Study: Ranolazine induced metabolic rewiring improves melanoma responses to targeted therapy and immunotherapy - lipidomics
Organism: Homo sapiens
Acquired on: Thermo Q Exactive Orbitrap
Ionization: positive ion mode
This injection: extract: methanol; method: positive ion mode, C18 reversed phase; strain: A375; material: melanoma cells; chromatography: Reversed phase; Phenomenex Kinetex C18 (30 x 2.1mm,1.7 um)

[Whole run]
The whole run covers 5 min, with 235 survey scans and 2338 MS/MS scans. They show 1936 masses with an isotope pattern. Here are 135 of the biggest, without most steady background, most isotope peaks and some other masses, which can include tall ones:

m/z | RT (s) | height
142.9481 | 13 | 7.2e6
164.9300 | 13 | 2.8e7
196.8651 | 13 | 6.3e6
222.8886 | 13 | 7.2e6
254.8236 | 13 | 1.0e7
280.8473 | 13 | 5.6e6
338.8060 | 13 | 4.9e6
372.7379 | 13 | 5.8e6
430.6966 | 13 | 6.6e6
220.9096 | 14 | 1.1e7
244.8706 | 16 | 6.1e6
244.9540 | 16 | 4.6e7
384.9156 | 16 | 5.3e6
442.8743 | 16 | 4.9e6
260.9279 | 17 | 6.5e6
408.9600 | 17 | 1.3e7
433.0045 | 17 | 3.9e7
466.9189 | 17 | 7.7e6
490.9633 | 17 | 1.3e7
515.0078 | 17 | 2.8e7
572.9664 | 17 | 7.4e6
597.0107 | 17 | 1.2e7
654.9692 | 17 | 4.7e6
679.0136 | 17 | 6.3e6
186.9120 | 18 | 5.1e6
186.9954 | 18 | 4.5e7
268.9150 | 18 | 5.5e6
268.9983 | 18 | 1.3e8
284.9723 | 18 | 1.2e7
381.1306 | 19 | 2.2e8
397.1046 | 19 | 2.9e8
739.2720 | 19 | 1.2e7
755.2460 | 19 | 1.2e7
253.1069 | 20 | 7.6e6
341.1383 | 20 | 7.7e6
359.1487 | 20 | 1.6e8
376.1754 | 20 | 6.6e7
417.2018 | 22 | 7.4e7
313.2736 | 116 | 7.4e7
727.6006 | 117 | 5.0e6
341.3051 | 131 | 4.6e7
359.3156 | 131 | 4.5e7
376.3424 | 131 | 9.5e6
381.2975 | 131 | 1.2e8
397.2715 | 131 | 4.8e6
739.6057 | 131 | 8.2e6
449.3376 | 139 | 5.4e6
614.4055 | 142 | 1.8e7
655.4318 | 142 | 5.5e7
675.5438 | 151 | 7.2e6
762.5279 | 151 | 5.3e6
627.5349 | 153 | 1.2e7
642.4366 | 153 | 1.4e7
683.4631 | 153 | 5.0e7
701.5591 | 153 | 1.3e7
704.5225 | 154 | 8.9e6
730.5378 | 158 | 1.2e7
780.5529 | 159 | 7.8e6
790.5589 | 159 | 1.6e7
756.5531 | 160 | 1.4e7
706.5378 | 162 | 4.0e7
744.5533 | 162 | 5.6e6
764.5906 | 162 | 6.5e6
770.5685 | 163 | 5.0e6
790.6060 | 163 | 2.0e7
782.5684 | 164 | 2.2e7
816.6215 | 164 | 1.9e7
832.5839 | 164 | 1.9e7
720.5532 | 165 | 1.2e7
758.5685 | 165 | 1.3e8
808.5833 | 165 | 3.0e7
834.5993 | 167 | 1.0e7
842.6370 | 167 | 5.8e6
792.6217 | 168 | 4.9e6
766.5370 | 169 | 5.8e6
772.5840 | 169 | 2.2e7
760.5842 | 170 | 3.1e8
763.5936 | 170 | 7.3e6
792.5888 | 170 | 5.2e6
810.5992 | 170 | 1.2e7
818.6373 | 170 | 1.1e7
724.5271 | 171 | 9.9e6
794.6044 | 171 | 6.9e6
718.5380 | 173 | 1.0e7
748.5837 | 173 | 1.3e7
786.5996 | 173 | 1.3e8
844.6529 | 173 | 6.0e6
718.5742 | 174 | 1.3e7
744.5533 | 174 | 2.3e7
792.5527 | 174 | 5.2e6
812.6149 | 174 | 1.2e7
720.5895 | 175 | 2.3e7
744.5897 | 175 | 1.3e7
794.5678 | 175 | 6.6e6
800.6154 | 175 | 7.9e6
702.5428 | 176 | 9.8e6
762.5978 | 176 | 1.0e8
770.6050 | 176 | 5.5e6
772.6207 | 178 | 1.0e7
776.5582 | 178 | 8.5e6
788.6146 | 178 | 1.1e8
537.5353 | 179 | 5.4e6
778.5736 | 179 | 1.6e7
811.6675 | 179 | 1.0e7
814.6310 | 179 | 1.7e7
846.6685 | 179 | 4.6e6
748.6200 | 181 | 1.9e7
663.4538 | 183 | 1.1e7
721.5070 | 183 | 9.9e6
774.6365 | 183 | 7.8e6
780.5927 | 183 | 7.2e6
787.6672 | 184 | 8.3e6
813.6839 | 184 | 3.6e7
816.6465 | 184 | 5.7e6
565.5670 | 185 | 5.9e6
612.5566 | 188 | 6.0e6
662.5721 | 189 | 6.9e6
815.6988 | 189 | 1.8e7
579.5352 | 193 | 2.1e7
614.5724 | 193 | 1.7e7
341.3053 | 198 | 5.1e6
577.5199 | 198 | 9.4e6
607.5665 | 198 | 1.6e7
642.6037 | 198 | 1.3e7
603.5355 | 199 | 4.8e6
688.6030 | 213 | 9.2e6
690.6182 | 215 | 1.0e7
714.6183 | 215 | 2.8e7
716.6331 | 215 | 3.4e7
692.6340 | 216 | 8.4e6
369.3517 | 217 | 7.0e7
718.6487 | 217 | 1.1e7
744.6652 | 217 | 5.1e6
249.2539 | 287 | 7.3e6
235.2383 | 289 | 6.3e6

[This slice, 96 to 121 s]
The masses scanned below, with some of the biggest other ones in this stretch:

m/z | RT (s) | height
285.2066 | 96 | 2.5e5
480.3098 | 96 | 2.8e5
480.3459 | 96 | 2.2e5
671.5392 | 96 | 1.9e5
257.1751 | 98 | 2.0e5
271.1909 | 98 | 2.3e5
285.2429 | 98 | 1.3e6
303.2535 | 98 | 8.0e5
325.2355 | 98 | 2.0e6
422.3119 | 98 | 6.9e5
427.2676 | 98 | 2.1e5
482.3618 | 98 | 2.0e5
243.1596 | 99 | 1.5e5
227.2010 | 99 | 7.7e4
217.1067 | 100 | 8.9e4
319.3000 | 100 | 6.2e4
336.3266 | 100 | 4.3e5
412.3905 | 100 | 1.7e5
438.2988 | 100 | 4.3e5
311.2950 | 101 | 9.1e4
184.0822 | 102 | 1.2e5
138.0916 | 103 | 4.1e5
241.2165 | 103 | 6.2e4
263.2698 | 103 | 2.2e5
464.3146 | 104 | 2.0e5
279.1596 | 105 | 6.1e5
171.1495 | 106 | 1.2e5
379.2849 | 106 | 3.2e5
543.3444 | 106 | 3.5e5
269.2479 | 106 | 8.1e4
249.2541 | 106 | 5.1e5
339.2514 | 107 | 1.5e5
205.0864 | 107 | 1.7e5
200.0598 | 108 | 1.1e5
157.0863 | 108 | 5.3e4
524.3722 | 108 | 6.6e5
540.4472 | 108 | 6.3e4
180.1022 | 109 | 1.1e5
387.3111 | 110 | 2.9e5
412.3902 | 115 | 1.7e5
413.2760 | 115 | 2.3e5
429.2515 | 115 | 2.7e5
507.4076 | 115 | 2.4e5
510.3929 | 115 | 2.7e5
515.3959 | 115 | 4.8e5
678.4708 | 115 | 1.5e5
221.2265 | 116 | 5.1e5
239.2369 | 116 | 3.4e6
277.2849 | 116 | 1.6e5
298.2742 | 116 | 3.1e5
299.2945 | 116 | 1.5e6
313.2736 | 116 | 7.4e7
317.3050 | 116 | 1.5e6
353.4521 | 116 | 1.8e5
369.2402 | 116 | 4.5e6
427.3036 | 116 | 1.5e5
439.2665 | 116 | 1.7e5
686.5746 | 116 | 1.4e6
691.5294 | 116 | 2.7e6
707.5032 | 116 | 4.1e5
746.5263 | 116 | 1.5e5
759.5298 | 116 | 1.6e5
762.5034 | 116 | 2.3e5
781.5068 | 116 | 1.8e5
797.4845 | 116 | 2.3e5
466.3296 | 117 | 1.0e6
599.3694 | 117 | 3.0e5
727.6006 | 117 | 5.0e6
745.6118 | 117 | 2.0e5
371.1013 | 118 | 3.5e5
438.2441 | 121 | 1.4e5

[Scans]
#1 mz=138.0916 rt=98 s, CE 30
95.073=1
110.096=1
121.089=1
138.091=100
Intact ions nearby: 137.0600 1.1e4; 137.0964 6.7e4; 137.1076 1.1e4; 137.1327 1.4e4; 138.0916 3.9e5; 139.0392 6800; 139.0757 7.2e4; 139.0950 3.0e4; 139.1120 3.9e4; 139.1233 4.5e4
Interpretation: Ion formula C8H12NO+; adduct and structure open.
Peaks: 110.096 C7H12N+ (CO lost) | 121.089 C8H11N+• | 138.091 C8H12NO+ (precursor)

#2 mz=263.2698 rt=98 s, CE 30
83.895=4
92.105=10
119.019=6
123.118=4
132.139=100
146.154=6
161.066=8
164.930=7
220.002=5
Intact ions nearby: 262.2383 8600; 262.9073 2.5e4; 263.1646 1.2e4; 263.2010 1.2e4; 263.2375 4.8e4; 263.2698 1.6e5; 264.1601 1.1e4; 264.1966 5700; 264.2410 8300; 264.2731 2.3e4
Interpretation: Ion formula probably C14H35N2O2+.
Peaks: 123.118 C9H15+ | 132.139 C7H18NO+ | 146.154 C8H20NO+

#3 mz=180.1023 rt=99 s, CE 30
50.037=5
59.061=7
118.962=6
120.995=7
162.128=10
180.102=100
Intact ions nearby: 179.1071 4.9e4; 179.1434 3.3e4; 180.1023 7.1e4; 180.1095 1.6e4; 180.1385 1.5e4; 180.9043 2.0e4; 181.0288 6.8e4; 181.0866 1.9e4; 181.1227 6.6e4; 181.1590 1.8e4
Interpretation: Ion formula probably C10H14NO2+.

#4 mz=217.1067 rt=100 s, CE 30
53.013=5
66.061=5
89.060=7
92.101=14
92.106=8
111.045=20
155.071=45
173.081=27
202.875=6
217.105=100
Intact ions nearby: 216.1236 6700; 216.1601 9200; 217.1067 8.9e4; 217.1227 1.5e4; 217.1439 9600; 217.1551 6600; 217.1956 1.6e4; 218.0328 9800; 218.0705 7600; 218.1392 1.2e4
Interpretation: Fragments with one fitting formula: 111.045 C6H7O2+, 89.060 C4H9O2+.

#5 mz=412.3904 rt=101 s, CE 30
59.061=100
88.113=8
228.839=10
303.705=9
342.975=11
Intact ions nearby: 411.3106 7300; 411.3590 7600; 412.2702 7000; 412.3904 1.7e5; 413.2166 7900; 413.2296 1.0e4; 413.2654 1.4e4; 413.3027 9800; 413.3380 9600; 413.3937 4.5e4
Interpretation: Ranked ion formulas (unconfirmed): C24H50N3O2+, score 0.54. Top candidate: [M+H]+ of C24H49N3O2. Under C24H50N3O2+: peaks explained: 88.113 C5H14N+, 59.061 C2H7N2+.

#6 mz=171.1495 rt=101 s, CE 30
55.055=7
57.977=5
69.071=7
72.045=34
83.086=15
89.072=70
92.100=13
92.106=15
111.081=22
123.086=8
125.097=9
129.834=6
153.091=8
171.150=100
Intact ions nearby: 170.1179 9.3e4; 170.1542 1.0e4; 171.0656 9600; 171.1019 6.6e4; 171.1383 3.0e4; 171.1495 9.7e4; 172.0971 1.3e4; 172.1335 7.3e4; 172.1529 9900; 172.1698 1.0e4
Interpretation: [M+H]+ of C9H18N2O; best candidate, uncertain: 3-Cyclohexyl-1,1-dimethylurea, CN(C)C(=O)NC1CCCCC1. The spectrum may be mixed.
Chance of each structure for C9H18N2O [M+H]+: 3-Cyclohexyl-1,1-dimethylurea, CN(C)C(=O)NC1CCCCC1: 62% | not listed: 38%
Peaks: 55.055 C4H7+ | 69.071 C5H9+ | 72.045 C3H6NO+ (C6H13N lost) | 83.086 C6H11+ (C3H8N2O lost) | 89.072 C3H9N2O+ (C6H10 lost) | 111.081 C7H11O+ (C2H8N2 lost) | 125.097 C8H13O+ (CH6N2 lost) | 171.150 C9H19N2O+ (precursor)

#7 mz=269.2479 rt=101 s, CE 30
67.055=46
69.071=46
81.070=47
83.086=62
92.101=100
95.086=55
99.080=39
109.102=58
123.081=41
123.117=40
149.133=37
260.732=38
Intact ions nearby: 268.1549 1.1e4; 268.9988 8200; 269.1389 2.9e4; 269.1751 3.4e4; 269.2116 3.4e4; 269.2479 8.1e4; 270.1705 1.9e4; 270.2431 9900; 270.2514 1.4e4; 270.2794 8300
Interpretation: C17H33O2+; most likely C17H32O2 as [M+H]+. No structure assigned. The spectrum may be mixed.
Peaks: 67.055 C5H7+ | 69.071 C5H9+ | 81.070 C6H9+ | 83.086 C6H11+ | 95.086 C7H11+ | 99.080 C6H11O+ | 109.102 C8H13+ | 123.081 C8H11O+ | 123.117 C9H15+

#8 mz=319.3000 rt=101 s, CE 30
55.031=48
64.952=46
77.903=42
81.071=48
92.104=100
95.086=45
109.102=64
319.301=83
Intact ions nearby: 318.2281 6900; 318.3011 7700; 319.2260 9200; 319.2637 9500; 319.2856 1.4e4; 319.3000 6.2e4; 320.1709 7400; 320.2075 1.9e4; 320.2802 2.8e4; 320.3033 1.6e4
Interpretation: Ion formula probably C22H39O+. Another ion of the same compound would help confirm this.

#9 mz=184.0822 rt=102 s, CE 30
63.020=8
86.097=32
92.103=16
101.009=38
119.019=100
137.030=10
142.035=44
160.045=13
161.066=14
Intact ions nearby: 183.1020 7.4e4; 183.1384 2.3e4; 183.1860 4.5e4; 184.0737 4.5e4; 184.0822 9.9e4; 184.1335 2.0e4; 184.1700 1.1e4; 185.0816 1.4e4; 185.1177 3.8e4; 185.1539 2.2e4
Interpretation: Neutral losses: C3H6 to 142.035. The spectrum may be mixed.

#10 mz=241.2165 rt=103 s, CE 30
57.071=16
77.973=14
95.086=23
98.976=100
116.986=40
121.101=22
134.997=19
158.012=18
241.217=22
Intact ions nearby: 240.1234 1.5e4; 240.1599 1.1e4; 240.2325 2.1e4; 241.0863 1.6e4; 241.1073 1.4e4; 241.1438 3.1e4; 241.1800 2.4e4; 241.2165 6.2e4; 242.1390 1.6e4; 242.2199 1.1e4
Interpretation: Fragments with one fitting formula: 95.086 C7H11+. The spectrum may be mixed.

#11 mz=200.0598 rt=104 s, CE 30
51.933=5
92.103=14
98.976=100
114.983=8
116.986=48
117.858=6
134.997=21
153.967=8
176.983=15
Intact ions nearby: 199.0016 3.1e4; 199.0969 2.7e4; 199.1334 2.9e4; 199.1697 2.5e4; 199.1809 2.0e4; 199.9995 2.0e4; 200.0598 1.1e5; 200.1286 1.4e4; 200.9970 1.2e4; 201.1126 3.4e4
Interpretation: Probably not a sample metabolite as such: calcium adduct ion, CaC7H14NO3+.

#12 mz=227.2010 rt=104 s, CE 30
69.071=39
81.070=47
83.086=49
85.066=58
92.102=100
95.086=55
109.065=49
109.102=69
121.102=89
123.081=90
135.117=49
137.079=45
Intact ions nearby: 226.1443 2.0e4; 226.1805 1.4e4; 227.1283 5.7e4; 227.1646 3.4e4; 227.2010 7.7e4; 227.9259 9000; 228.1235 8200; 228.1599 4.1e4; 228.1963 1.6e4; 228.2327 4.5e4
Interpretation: C14H27O2+; most likely C14H26O2 as [M+H]+. No structure assigned. Class: Fatty Acyls. The spectrum may be mixed.
Peaks: 69.071 C5H9+ | 81.070 C6H9+ | 83.086 C6H11+ | 85.066 C5H9O+ | 95.086 C7H11+ | 109.065 C7H9O+ | 109.102 C8H13+ | 121.102 C9H13+ | 123.081 C8H11O+

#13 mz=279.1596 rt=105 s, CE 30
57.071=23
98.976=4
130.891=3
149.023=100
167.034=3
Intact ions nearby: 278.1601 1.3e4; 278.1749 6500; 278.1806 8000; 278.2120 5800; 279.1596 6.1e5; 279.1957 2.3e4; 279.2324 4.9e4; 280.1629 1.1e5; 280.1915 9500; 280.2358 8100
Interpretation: [M+H]+ of C16H22O4; a weak lead is Dibutyl phthalate, CCCCOC(=O)c1ccccc1C(=O)OCCCC or something close to it. Class: Benzene and substituted derivatives.
Peaks: 57.071 C4H9+ | 149.023 C8H5O3+

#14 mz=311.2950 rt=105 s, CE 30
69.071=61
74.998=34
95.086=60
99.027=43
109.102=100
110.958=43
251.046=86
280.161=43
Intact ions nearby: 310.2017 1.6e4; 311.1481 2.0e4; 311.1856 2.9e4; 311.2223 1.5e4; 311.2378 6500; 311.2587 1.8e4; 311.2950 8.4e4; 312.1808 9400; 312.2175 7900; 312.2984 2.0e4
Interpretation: Ion formula probably C20H39O2+. Much of the strong signal is not assigned to this ion. The spectrum may be mixed.

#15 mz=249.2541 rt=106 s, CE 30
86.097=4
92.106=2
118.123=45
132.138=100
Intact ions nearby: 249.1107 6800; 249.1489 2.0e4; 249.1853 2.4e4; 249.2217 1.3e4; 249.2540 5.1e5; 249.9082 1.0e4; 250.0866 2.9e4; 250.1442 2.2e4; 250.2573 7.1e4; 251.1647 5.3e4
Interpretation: Fragments with one fitting formula: 132.138 C7H18NO+, 118.123 C6H16NO+.

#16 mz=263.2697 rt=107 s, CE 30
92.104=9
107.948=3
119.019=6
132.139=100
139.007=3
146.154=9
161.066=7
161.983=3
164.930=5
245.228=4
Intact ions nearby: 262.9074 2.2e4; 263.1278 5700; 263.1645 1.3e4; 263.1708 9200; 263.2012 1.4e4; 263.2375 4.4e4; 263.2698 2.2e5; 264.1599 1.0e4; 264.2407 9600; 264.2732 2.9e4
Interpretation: Ion formula probably C14H35N2O2+.
Peaks: 132.139 C7H18NO+ | 146.154 C8H20NO+

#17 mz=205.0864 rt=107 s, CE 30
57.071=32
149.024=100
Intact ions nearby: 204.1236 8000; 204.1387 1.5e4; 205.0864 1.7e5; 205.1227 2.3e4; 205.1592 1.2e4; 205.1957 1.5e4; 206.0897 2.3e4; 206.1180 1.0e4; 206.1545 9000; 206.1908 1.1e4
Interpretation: Ion formula probably C12H13O3+. Class: Benzene and substituted derivatives.
Peaks: 57.071 C4H9+ | 149.024 C8H5O3+ (C4H8 lost)

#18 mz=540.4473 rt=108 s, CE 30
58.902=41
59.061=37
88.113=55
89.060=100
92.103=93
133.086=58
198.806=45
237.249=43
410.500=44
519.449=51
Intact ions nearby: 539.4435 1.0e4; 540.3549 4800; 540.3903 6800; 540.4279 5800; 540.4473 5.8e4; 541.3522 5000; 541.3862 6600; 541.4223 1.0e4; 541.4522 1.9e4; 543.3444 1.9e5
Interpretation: Ion formula probably C28H62NO8+. Much of the strong signal is not assigned to this ion.

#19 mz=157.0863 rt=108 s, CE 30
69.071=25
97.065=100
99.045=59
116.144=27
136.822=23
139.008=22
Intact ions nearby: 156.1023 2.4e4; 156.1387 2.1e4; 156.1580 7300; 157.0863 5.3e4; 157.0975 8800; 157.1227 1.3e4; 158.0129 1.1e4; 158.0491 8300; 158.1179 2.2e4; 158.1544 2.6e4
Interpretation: C8H13O3+; most likely C8H12O3 as [M+H]+. No structure assigned.
Peaks: 69.071 C5H9+ (C3H4O3 lost) | 97.065 C6H9O+ (C2H4O2 lost) | 99.045 C5H7O2+ (C3H6O lost)

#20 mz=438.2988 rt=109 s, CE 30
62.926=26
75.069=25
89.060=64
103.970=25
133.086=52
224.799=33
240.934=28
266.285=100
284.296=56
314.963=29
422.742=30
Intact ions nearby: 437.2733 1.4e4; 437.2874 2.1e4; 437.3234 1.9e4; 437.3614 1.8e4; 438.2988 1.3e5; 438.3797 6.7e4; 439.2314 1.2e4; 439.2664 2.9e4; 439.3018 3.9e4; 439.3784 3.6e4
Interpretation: Tentatively the lipid LPE O-16:1 (C21H44NO6P, [M+H]+).
Peaks: 266.285 C18H36N+ | 284.296 C18H38NO+

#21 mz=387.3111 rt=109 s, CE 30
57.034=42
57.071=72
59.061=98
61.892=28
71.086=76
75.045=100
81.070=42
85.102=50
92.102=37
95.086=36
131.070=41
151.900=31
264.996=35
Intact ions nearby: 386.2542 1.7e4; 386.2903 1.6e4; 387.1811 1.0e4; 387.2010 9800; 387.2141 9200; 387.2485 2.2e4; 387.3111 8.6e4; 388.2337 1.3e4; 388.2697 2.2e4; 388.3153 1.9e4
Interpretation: Ion formula probably C22H43O5+. This spectrum alone may not be enough to confirm it.
Peaks: 57.034 C3H5O+ | 57.071 C4H9+ | 71.086 C5H11+ | 75.045 C3H7O2+ | 81.070 C6H9+ | 85.102 C6H13+ | 95.086 C7H11+

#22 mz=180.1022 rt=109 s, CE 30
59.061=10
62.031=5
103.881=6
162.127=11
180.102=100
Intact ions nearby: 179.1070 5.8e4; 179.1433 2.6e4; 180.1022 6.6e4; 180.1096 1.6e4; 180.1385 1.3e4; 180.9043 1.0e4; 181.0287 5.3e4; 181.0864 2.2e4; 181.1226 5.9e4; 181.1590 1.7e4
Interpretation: Ion formula probably C10H14NO2+.

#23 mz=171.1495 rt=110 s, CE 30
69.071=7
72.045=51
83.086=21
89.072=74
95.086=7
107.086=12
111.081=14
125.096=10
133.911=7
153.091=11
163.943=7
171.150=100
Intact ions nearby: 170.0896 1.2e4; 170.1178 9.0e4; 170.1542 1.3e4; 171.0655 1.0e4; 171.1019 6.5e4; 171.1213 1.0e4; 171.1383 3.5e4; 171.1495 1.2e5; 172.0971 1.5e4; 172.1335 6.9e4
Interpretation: [M+H]+ of C9H18N2O; best candidate, uncertain: 3-Cyclohexyl-1,1-dimethylurea, CN(C)C(=O)NC1CCCCC1. The spectrum may be mixed.
Chance of each structure for C9H18N2O [M+H]+: 3-Cyclohexyl-1,1-dimethylurea, CN(C)C(=O)NC1CCCCC1: 63% | not listed: 37%
Peaks: 69.071 C5H9+ | 72.045 C3H6NO+ (C6H13N lost) | 83.086 C6H11+ (C3H8N2O lost) | 89.072 C3H9N2O+ (C6H10 lost) | 95.086 C7H11+ (C2H8N2O lost) | 107.086 C8H11+ | 111.081 C7H11O+ (C2H8N2 lost) | 125.096 C8H13O+ (CH6N2 lost) | 171.150 C9H19N2O+ (precursor)

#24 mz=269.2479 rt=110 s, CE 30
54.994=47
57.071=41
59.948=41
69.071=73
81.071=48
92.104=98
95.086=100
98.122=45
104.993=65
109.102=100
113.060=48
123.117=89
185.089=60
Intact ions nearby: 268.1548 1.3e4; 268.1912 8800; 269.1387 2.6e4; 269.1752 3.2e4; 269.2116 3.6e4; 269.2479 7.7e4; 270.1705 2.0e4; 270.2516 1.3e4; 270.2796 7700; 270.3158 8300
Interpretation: Ion formula probably C17H33O2+. This scan alone may not settle the call. The spectrum may be mixed.
Peaks: 57.071 C4H9+ | 69.071 C5H9+ | 81.071 C6H9+ | 95.086 C7H11+ | 109.102 C8H13+ | 113.060 C6H9O2+ | 123.117 C9H15+

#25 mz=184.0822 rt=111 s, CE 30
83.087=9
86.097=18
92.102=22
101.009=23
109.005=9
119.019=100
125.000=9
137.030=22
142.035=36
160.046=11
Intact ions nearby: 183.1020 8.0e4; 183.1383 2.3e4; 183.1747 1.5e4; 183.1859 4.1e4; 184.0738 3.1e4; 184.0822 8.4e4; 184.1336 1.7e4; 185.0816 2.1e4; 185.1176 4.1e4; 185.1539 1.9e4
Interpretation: Neutral losses: C3H6 to 142.035. The spectrum may be mixed.

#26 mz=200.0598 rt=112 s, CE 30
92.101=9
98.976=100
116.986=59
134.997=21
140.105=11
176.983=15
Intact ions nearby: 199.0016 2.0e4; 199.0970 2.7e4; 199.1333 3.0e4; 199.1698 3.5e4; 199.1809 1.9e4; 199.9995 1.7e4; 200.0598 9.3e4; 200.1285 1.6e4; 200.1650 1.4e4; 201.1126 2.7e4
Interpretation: Probably not a sample metabolite as such: calcium adduct ion, CaC7H14NO3+. The spectrum may be mixed.

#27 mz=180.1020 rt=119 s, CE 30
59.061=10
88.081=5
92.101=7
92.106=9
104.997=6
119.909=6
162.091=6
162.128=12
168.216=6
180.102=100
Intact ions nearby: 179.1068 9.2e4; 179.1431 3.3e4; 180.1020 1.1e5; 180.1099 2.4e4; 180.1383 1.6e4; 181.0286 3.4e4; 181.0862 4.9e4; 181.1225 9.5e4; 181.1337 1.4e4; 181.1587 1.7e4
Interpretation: Ion formula probably C10H14NO2+.

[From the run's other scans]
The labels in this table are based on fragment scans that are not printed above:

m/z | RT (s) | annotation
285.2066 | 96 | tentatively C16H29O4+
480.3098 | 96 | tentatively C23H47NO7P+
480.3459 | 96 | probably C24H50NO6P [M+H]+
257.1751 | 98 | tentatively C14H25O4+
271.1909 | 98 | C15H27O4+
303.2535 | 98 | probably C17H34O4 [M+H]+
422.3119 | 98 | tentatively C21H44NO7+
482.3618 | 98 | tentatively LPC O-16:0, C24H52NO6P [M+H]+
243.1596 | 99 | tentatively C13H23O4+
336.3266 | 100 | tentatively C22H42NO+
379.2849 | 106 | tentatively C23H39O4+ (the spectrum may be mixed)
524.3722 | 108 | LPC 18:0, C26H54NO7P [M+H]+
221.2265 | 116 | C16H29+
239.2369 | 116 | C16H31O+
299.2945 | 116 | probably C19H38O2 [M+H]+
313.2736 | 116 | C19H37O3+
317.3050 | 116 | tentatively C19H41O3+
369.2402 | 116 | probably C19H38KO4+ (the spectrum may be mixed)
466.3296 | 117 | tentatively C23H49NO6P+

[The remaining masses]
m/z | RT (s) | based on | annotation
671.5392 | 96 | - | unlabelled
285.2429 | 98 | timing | probably [M+H-H2O]+ of the molecule that gives 303.2535 (C17H34O4)
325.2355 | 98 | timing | probably [M+Na]+ of the molecule that gives 303.2535 (C17H34O4)
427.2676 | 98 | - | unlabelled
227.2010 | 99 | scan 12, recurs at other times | probably C14H26O2 [M+H]+ (the spectrum may be mixed) (perhaps background, or a peak's tail)
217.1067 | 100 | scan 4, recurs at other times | unlabelled (perhaps background, or a peak's tail)
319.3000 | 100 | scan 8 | tentatively C22H39O+
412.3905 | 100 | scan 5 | unlabelled
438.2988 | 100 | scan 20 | tentatively LPE O-16:1, C21H44NO6P [M+H]+
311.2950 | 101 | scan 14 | tentatively C20H39O2+ (the spectrum may be mixed)
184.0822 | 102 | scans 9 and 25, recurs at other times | unlabelled (perhaps background, or a peak's tail)
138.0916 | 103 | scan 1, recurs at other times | C8H12NO+ (perhaps background, or a peak's tail)
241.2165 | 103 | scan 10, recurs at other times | unlabelled (perhaps background, or a peak's tail)
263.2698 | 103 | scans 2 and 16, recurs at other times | tentatively C14H35N2O2+ (perhaps background, or a peak's tail)
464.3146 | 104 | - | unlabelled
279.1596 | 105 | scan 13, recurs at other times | tentatively Dibutyl phthalate or an isomer, C16H22O4 [M+H]+, usually a lab contaminant (perhaps background, or a peak's tail)
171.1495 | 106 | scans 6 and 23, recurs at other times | tentatively 3-Cyclohexyl-1,1-dimethylurea, C9H18N2O [M+H]+ (the spectrum may be mixed) (perhaps background, or a peak's tail)
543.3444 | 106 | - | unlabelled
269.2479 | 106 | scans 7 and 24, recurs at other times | probably C17H32O2 [M+H]+ (the spectrum may be mixed) (perhaps background, or a peak's tail)
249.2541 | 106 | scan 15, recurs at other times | unlabelled (perhaps background, or a peak's tail)
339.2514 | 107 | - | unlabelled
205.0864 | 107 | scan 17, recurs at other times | tentatively C12H13O3+ (perhaps background, or a peak's tail)
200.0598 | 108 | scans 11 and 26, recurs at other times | probably a calcium adduct ion (perhaps background, or a peak's tail)
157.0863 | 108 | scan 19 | probably C8H12O3 [M+H]+
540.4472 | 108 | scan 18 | tentatively C28H62NO8+ (the spectrum may be mixed)
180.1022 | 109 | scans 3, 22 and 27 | tentatively C10H14NO2+
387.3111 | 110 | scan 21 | tentatively C22H43O5+
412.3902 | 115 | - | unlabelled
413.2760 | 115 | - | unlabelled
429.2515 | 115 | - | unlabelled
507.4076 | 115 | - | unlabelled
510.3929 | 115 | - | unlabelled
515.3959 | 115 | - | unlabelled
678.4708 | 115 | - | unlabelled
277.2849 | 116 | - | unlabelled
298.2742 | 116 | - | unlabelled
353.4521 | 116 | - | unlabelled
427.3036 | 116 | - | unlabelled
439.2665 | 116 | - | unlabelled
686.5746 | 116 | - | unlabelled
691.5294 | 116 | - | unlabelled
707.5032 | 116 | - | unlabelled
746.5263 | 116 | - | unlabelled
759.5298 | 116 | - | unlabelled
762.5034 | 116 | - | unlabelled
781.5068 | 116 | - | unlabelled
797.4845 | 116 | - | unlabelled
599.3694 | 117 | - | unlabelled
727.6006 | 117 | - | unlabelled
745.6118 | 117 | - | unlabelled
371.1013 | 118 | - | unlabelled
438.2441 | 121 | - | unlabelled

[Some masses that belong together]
- At 98 s, 3 masses probably come from one molecule, C17H34O4: 303.2535 [M+H]+, 325.2355 [M+Na]+ and 285.2429 [M+H-H2O]+.